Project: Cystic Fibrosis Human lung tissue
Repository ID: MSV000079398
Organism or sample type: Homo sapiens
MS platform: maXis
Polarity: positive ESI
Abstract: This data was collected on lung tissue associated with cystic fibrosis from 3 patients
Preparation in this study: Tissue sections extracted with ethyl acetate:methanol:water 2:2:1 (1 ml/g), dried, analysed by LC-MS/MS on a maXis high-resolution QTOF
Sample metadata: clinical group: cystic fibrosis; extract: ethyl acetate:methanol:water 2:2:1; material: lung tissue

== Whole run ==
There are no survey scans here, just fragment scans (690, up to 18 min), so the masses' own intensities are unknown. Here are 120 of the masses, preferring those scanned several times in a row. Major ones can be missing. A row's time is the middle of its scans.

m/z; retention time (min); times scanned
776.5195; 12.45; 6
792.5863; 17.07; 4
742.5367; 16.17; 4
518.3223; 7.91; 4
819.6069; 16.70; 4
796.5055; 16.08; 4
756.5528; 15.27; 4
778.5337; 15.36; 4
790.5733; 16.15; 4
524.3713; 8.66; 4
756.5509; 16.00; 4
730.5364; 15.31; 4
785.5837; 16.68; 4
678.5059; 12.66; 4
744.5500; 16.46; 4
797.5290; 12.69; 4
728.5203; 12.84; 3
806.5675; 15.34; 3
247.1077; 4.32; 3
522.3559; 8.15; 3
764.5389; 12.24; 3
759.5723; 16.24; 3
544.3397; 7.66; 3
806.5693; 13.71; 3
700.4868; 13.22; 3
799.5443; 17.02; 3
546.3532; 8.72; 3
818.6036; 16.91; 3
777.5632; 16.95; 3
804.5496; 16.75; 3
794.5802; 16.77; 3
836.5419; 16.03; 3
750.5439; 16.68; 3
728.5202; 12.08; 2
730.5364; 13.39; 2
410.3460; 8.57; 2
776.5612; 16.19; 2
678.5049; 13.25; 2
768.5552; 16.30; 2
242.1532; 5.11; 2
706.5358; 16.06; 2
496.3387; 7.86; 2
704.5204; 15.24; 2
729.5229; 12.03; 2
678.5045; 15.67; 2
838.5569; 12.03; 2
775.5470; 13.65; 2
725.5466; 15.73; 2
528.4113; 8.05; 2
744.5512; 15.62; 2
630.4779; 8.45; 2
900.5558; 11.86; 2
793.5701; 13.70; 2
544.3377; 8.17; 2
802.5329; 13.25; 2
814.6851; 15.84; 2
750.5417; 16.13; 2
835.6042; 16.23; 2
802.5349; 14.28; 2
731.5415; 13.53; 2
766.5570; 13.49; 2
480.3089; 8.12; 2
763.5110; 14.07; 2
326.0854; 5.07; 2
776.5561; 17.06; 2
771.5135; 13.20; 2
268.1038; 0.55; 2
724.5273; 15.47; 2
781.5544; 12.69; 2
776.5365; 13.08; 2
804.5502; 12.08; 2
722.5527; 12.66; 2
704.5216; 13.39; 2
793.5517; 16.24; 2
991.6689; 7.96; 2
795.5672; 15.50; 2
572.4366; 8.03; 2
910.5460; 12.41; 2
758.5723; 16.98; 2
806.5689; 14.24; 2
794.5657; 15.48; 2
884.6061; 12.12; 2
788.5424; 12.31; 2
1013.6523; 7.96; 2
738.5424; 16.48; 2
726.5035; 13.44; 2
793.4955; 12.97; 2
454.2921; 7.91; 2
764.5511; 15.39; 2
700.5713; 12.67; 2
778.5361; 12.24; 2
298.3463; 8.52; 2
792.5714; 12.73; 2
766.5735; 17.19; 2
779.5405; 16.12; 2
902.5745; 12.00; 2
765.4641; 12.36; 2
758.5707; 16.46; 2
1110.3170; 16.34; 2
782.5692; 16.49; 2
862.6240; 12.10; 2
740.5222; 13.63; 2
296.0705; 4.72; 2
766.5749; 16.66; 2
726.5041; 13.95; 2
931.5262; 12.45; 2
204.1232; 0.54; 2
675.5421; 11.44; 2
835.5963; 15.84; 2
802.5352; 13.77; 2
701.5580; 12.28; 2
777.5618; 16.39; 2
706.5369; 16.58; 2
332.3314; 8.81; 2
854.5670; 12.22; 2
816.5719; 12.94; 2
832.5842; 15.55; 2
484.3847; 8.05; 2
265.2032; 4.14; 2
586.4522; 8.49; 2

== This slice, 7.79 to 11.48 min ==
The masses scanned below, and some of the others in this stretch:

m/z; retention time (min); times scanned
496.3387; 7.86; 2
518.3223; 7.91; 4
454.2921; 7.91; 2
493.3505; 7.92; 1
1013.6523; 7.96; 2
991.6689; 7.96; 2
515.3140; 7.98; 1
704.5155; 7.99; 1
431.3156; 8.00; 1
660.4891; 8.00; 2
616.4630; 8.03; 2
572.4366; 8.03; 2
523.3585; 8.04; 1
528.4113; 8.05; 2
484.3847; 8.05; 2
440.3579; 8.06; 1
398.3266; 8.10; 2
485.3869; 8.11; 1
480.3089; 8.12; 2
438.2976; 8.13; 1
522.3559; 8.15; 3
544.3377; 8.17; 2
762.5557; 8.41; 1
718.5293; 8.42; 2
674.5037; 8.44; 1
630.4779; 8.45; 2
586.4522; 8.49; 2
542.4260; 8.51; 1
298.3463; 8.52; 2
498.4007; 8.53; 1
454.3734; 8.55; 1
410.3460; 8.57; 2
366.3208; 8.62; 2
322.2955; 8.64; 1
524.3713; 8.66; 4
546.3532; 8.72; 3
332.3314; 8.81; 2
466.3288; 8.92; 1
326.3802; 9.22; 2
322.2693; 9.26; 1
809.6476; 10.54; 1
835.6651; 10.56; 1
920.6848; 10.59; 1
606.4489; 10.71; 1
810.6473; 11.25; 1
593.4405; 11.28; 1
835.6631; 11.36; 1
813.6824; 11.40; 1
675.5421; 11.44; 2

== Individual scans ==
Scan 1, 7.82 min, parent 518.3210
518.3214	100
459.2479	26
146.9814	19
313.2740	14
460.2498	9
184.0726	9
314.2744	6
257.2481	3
A weak lead: LPC 16:0, C24H50NO7P, [M+Na]+. (p = 0.59).
Peak assignments: 257.2481 C16H33O2+; 313.2740 C19H37O3+; 459.2479 C21H41NaO7P+; 518.3214 C24H50NNaO7P+ (precursor)

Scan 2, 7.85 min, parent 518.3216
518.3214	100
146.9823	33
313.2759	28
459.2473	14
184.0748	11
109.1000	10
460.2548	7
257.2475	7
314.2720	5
A weak lead: LPC 16:0, C24H50NO7P, [M+Na]+. (p = 0.61).
Peak assignments: 109.1000 C8H13+; 257.2475 C16H33O2+; 459.2473 C21H41NaO7P+; 518.3214 C24H50NNaO7P+ (precursor)

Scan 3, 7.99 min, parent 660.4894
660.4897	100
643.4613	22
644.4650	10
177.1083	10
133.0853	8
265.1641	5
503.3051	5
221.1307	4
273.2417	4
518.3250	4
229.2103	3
Tentatively CCCCCCCCCCOCCOCCOCCOCCOCCOCCOCCOCCOCCOCCOCCO or a related isomer (C32H66O12, [M+NH4]+). (p = 0.52).
Peak assignments: 133.0853 C6H13O3+; 221.1307 C17H17+; 265.1641 C12H25O6+; 273.2417 C16H33O3+; 503.3051 C22H47O12+; 643.4613 C32H67O12+; 660.4897 C32H70NO12+ (precursor)

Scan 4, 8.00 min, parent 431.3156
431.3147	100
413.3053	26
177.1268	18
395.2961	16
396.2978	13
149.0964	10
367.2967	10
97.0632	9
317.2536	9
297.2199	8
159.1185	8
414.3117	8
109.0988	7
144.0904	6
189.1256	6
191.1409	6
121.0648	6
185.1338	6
Likely CC(CCCC(C)C1CCC2C3C(O)CC4=CC(=O)CCC4(C)C3CCC12C)C(=O)O (C27H42O4, [M+H]+). (p = 0.77). Likely class: Steroids and steroid derivatives.
Chance of each structure for C27H42O4 [M+H]+: 0.77 CC(CCCC(C)C1CCC2C3C(O)CC4=CC(=O)CCC4(C)C3CCC12C)C(=O)O; 0.23 something else
Peak assignments: 121.0648 C8H9O+; 149.0964 C10H13O+; 177.1268 C12H17O+; 185.1338 C14H17+; 297.2199 C21H29O+; 367.2967 C26H39O+; 395.2961 C27H39O2+; 413.3053 C27H41O3+; 414.3117 C27H42O3+•; 431.3147 C27H43O4+ (precursor)

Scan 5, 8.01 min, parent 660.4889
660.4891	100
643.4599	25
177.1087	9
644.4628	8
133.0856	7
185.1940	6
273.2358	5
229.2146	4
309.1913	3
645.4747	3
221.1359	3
Tentatively CCCCCCCCCCOCCOCCOCCOCCOCCOCCOCCOCCOCCOCCOCCO or a related isomer (C32H66O12, [M+NH4]+). (p = 0.53).
Peak assignments: 133.0856 C6H13O3+; 229.2146 C14H29O2+; 309.1913 C14H29O7+; 643.4599 C32H67O12+; 660.4891 C32H70NO12+ (precursor)

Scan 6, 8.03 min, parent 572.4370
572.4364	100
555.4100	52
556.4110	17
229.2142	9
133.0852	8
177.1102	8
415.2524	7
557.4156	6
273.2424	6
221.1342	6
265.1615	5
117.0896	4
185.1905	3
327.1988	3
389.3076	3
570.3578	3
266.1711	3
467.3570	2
Ion formula probably C28H62NO10+. The call may need more than this one scan. (p = 0.64).
Chance of each structure for C28H58O10 [M+NH4]+: 0.29 CCCCCCCCCCOCCOCCOCCOCCOCCOCCOCCOCCOCCO; 0.71 something else
Peak assignments: 133.0852 C6H13O3+; 185.1905 C12H25O+; 273.2424 C16H33O3+; 327.1988 C14H31O8+; 415.2524 C18H39O10+; 467.3570 C24H51O8+; 555.4100 C28H59O10+; 572.4364 C28H62NO10+ (precursor)

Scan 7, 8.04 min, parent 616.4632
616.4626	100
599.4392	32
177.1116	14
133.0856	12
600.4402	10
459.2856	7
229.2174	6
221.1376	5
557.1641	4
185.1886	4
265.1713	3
Tentatively CCCCCCCCCCOCCOCCOCCOCCOCCOCCOCCOCCOCCOCCO or a related isomer (C30H62O11, [M+NH4]+). (p = 0.51).
Peak assignments: 133.0856 C6H13O3+; 177.1116 C8H17O4+; 185.1886 C12H25O+; 221.1376 C10H21O5+; 229.2174 C14H29O2+; 599.4392 C30H63O11+; 616.4626 C30H66NO11+ (precursor)

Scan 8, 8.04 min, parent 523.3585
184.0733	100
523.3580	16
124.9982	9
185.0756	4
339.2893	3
Composition C26H53NO7P+; not identified further. (p = 0.98) Likely class: Glycerophospholipids. The selected precursor is its M+1 isotope peak.

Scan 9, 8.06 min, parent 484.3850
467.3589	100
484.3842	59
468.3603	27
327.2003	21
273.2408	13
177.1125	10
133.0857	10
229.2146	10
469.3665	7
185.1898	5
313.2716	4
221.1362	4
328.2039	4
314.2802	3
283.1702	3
Tentatively CCCCCCCCCCOCCOCCOCCOCCOCCOCCOCCO or a related isomer (C24H50O8, [M+NH4]+). (p = 0.57).
Peak assignments: 133.0857 C6H13O3+; 177.1125 C8H17O4+; 185.1898 C12H25O+; 229.2146 C14H29O2+; 327.2003 C14H31O8+; 467.3589 C24H51O8+; 484.3842 C24H54NO8+ (precursor)

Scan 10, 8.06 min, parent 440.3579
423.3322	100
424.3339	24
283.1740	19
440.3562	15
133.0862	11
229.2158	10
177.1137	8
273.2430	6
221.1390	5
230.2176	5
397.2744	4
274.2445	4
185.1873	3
Tentatively CCCCCCCCCCOCCOCCOCCOCCOCCOCCO or a related isomer (C22H46O7, [M+NH4]+). (p = 0.60).
Peak assignments: 133.0862 C6H13O3+; 221.1390 C10H21O5+; 229.2158 C14H29O2+; 283.1740 C12H27O7+; 423.3322 C22H47O7+; 440.3562 C22H50NO7+ (precursor)

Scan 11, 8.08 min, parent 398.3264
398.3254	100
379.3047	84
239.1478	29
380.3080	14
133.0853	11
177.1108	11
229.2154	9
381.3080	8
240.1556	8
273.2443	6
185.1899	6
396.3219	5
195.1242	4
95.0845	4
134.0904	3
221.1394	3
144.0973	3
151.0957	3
Composition C23H44NO4+; not identified further. A better scan would help confirm this.

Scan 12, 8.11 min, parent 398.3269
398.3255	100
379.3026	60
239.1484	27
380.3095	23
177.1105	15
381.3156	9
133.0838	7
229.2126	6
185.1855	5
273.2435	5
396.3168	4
Ion formula probably C23H44NO4+. A better scan would help confirm this.

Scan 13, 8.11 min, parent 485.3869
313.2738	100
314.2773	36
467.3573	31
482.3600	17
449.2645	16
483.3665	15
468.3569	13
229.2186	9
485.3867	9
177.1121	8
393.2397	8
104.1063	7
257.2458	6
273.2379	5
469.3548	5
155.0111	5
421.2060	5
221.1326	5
Ion formula probably C24H54NO8+. The selected precursor is its M+1 isotope peak.

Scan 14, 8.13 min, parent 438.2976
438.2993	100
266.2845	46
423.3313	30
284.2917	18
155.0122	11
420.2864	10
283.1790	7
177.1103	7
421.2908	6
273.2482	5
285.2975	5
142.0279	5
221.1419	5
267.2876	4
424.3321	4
A weak lead: LPE O-16:1, C21H44NO6P, [M+H]+.

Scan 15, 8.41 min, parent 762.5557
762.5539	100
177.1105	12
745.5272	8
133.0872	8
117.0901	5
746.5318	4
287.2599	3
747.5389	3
Composition C37H80NO14+; not identified further.

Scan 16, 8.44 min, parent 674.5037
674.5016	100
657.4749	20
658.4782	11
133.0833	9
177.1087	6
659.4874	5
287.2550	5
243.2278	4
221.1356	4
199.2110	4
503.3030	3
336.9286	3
Ion formula probably C33H72NO12+. A better scan would help confirm this.

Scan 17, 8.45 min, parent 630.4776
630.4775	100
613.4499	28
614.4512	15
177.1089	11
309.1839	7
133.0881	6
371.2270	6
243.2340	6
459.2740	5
Ion formula probably C31H68NO11+. A better scan would help confirm this. (p = 0.83).
Peak assignments: 309.1839 C21H25O2+; 371.2270 C16H35O9+; 613.4499 C31H65O11+; 614.4512 C30H64NO11+; 630.4775 C31H68NO11+ (precursor)

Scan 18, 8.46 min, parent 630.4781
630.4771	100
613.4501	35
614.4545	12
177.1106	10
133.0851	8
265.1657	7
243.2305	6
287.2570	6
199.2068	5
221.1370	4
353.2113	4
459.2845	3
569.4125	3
Ion C31H68NO11+, likely [M+NH4]+ of C31H64O11; structure open. A better scan would help confirm this. (p = 0.78).
Chance of each structure for C31H64O11 [M+NH4]+: 0.33 CCCCCCCCCCCOCCOCCOCCOCCOCCOCCOCCOCCOCCOCCO; 0.67 something else
Peak assignments: 133.0851 C6H13O3+; 199.2068 C13H27O+; 221.1370 C10H21O5+; 243.2305 C15H31O2+; 265.1657 C12H25O6+; 287.2570 C17H35O3+; 613.4501 C31H65O11+; 630.4771 C31H68NO11+ (precursor)

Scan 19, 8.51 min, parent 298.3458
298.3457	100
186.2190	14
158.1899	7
Ion formula probably C20H44N+. A better scan would help confirm this.

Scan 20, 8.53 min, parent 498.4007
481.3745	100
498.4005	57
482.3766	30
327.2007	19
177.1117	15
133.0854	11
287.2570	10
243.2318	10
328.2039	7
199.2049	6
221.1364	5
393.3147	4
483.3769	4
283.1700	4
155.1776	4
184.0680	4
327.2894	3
Ion C25H56NO8+, likely [M+NH4]+ of C25H52O8; structure open. (p = 0.89).
Chance of each structure for C25H52O8 [M+NH4]+: 0.50 CCCCCCCCCCCOCCOCCOCCOCCOCCOCCOCCO; 0.50 something else
Peak assignments: 133.0854 C6H13O3+; 177.1117 C8H17O4+; 199.2049 C13H27O+; 243.2318 C15H31O2+; 327.2007 C14H31O8+; 481.3745 C25H53O8+; 498.4005 C25H56NO8+ (precursor)

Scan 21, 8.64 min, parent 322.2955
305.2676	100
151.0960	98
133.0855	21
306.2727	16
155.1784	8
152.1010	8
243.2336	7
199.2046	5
Tentatively 2-[2-(2-undecoxyethoxy)ethoxy]ethanol, CCCCCCCCCCCOCCOCCOCCO or a related isomer (C17H36O4, [M+NH4]+). (p = 0.50).
Chance of each structure for C17H36O4 [M+NH4]+: 0.40 2-[2-(2-undecoxyethoxy)ethoxy]ethanol, CCCCCCCCCCCOCCOCCOCCO; 0.08 2-[2-[2-(9-methyldecoxy)ethoxy]ethoxy]ethanol, CC(C)CCCCCCCCOCCOCCOCCO; 0.04 2-[2-[2-(8-methyldecoxy)ethoxy]ethoxy]ethanol, CCC(C)CCCCCCCOCCOCCOCCO; 0.48 something else
Peak assignments: 151.0960 C6H15O4+; 155.1784 C11H23+; 243.2336 C15H31O2+; 305.2676 C17H37O4+

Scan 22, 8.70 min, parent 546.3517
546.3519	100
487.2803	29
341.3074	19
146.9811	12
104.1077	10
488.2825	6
A weak lead: LPC 18:0, C26H54NO7P, [M+Na]+. (p = 0.54).
Peak assignments: 104.1077 C5H14NO+; 487.2803 C23H45NaO7P+; 546.3519 C26H54NNaO7P+ (precursor)

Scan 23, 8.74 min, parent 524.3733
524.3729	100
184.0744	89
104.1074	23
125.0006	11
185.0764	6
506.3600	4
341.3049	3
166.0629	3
Appears at about the same time as scan 22, and together they fit one molecule, C26H54NO7P, as [M+Na]+ there and [M+H]+ here. lysophosphatidylcholine; LPC 18:0; C26H54NO7P; [M+H]+.
Peak assignments: 104.1074 C5H14NO+; 125.0006 C2H6O4P+; 506.3600 C26H53NO6P+; 524.3729 C26H55NO7P+ (precursor)

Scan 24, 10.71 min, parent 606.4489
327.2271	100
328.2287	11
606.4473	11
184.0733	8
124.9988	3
Ion formula probably C32H65NO7P+. (p = 0.61).
Peak assignments: 327.2271 C15H36O5P+; 606.4473 C32H65NO7P+ (precursor)

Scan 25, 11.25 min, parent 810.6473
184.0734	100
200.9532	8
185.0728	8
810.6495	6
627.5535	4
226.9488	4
Ion C46H89N3O6P+, likely [M+NH4]+ of C46H85N2O6P; structure open. (p = 0.78)

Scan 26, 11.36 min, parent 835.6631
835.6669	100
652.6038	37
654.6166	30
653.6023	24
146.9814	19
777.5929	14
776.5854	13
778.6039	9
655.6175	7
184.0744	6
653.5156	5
[M+Na]+ of SM 42:2;O2, C47H93N2O6P. (p = 0.98).
Peak assignments: 777.5929 C43H83N2NaO6P+; 778.6039 C44H86NNaO6P+; 835.6669 C47H93N2NaO6P+ (precursor)

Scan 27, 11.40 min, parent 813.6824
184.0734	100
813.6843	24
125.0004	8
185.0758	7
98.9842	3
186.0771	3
[M+H]+ of SM 42:2;O2, C47H93N2O6P. (p = 0.95).
Peak assignments: 125.0004 C2H6O4P+; 813.6843 C47H94N2O6P+ (precursor)

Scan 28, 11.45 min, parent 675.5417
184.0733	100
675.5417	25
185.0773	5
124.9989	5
sphingomyelin; SM 32:1;O2; C37H75N2O6P; [M+H]+.

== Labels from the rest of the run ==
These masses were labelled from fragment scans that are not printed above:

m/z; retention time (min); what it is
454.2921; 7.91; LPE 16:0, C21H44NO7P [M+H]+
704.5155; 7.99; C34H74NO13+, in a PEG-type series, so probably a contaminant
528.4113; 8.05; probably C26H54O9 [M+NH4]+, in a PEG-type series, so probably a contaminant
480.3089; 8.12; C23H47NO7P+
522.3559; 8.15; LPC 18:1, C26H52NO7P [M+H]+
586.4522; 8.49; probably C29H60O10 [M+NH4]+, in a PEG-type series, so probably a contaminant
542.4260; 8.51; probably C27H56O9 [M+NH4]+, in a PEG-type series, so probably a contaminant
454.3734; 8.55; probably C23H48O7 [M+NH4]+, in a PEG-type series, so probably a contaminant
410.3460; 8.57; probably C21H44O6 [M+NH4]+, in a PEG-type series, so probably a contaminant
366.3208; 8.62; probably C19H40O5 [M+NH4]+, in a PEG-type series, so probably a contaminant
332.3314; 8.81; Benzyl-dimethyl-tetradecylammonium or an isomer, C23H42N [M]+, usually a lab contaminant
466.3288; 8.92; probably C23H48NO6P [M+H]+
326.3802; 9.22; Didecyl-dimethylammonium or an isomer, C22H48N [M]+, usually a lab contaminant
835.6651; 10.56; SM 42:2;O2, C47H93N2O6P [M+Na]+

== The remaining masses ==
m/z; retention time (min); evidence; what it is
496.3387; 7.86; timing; probably [M+H]+ of the molecule that gives 518.3223 (tentatively LPC 16:0)
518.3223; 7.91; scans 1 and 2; tentatively LPC 16:0, C24H50NO7P [M+Na]+
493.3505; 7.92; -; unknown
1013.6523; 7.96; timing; probably [2M+Na]+ of the molecule that gives 518.3223 (tentatively LPC 16:0)
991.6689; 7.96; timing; probably [2M+H]+ of the molecule that gives 518.3223 (tentatively LPC 16:0)
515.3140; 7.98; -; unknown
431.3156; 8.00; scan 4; likely CC(CCCC(C)C1CCC2C3C(O)CC4=CC(=O)CCC4(C)C3CCC12C)C(=O)O, C27H42O4 [M+H]+
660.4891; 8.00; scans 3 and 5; tentatively CCCCCCCCCCOCCOCCOCCOCCOCCOCCOCCOCCOCCOCCOCCO or an isomer, C32H66O12 [M+NH4]+, usually a lab contaminant
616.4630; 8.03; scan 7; tentatively CCCCCCCCCCOCCOCCOCCOCCOCCOCCOCCOCCOCCOCCO or an isomer, C30H62O11 [M+NH4]+, usually a lab contaminant
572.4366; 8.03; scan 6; tentatively C28H62NO10+, in a PEG-type series, so probably a contaminant
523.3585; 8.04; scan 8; perhaps an isotope peak of C26H53NO7P+
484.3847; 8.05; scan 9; tentatively CCCCCCCCCCOCCOCCOCCOCCOCCOCCOCCO or an isomer, C24H50O8 [M+NH4]+, usually a lab contaminant
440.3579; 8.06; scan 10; tentatively CCCCCCCCCCOCCOCCOCCOCCOCCOCCO or an isomer, C22H46O7 [M+NH4]+, usually a lab contaminant
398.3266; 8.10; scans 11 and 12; probably C23H44NO4+
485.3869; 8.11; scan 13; perhaps an isotope peak of C24H54NO8+
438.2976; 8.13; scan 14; tentatively LPE O-16:1, C21H44NO6P [M+H]+
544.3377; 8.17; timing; probably [M+Na]+ of the molecule that gives 522.3559 (LPC 18:1)
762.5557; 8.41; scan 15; probably C37H80NO14+, in a PEG-type series, so probably a contaminant
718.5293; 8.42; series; probably an ethoxylated polymer, in a series 44.026 Da apart in neutral mass
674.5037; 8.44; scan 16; tentatively C33H72NO12+, in a PEG-type series, so probably a contaminant
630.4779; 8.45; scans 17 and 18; probably C31H64O11 [M+NH4]+, in a PEG-type series, so probably a contaminant
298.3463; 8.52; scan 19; tentatively C20H44N+
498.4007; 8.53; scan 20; probably C25H52O8 [M+NH4]+, in a PEG-type series, so probably a contaminant
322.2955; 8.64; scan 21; tentatively 2-[2-(2-undecoxyethoxy)ethoxy]ethanol or an isomer, C17H36O4 [M+NH4]+, usually a lab contaminant
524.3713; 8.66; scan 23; LPC 18:0, C26H54NO7P [M+H]+
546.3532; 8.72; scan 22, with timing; probably [M+Na]+ of the molecule that gives 524.3713 (LPC 18:0)
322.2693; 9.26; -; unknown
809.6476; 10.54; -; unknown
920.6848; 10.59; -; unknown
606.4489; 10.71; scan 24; tentatively C32H65NO7P+
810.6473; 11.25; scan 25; probably C46H85N2O6P [M+NH4]+
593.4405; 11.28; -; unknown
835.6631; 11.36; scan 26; SM 42:2;O2, C47H93N2O6P [M+Na]+
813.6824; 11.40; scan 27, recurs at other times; SM 42:2;O2, C47H93N2O6P [M+H]+ (perhaps background, or a peak's tail)
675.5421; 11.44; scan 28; SM 32:1;O2, C37H75N2O6P [M+H]+

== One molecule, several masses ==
- At 7.91 min, 4 masses probably come from one molecule, tentatively LPC 16:0 (C24H50NO7P): 518.3223 [M+Na]+, 496.3387 [M+H]+, 991.6689 [2M+H]+ and 1013.6523 [2M+Na]+.
- At 8.15 min, 2 masses probably come from one molecule, LPC 18:1 (C26H52NO7P): 522.3559 [M+H]+ and 544.3377 [M+Na]+.
- At 8.66 min, 2 masses probably come from one molecule, LPC 18:0 (C26H54NO7P): 524.3713 [M+H]+ and 546.3532 [M+Na]+.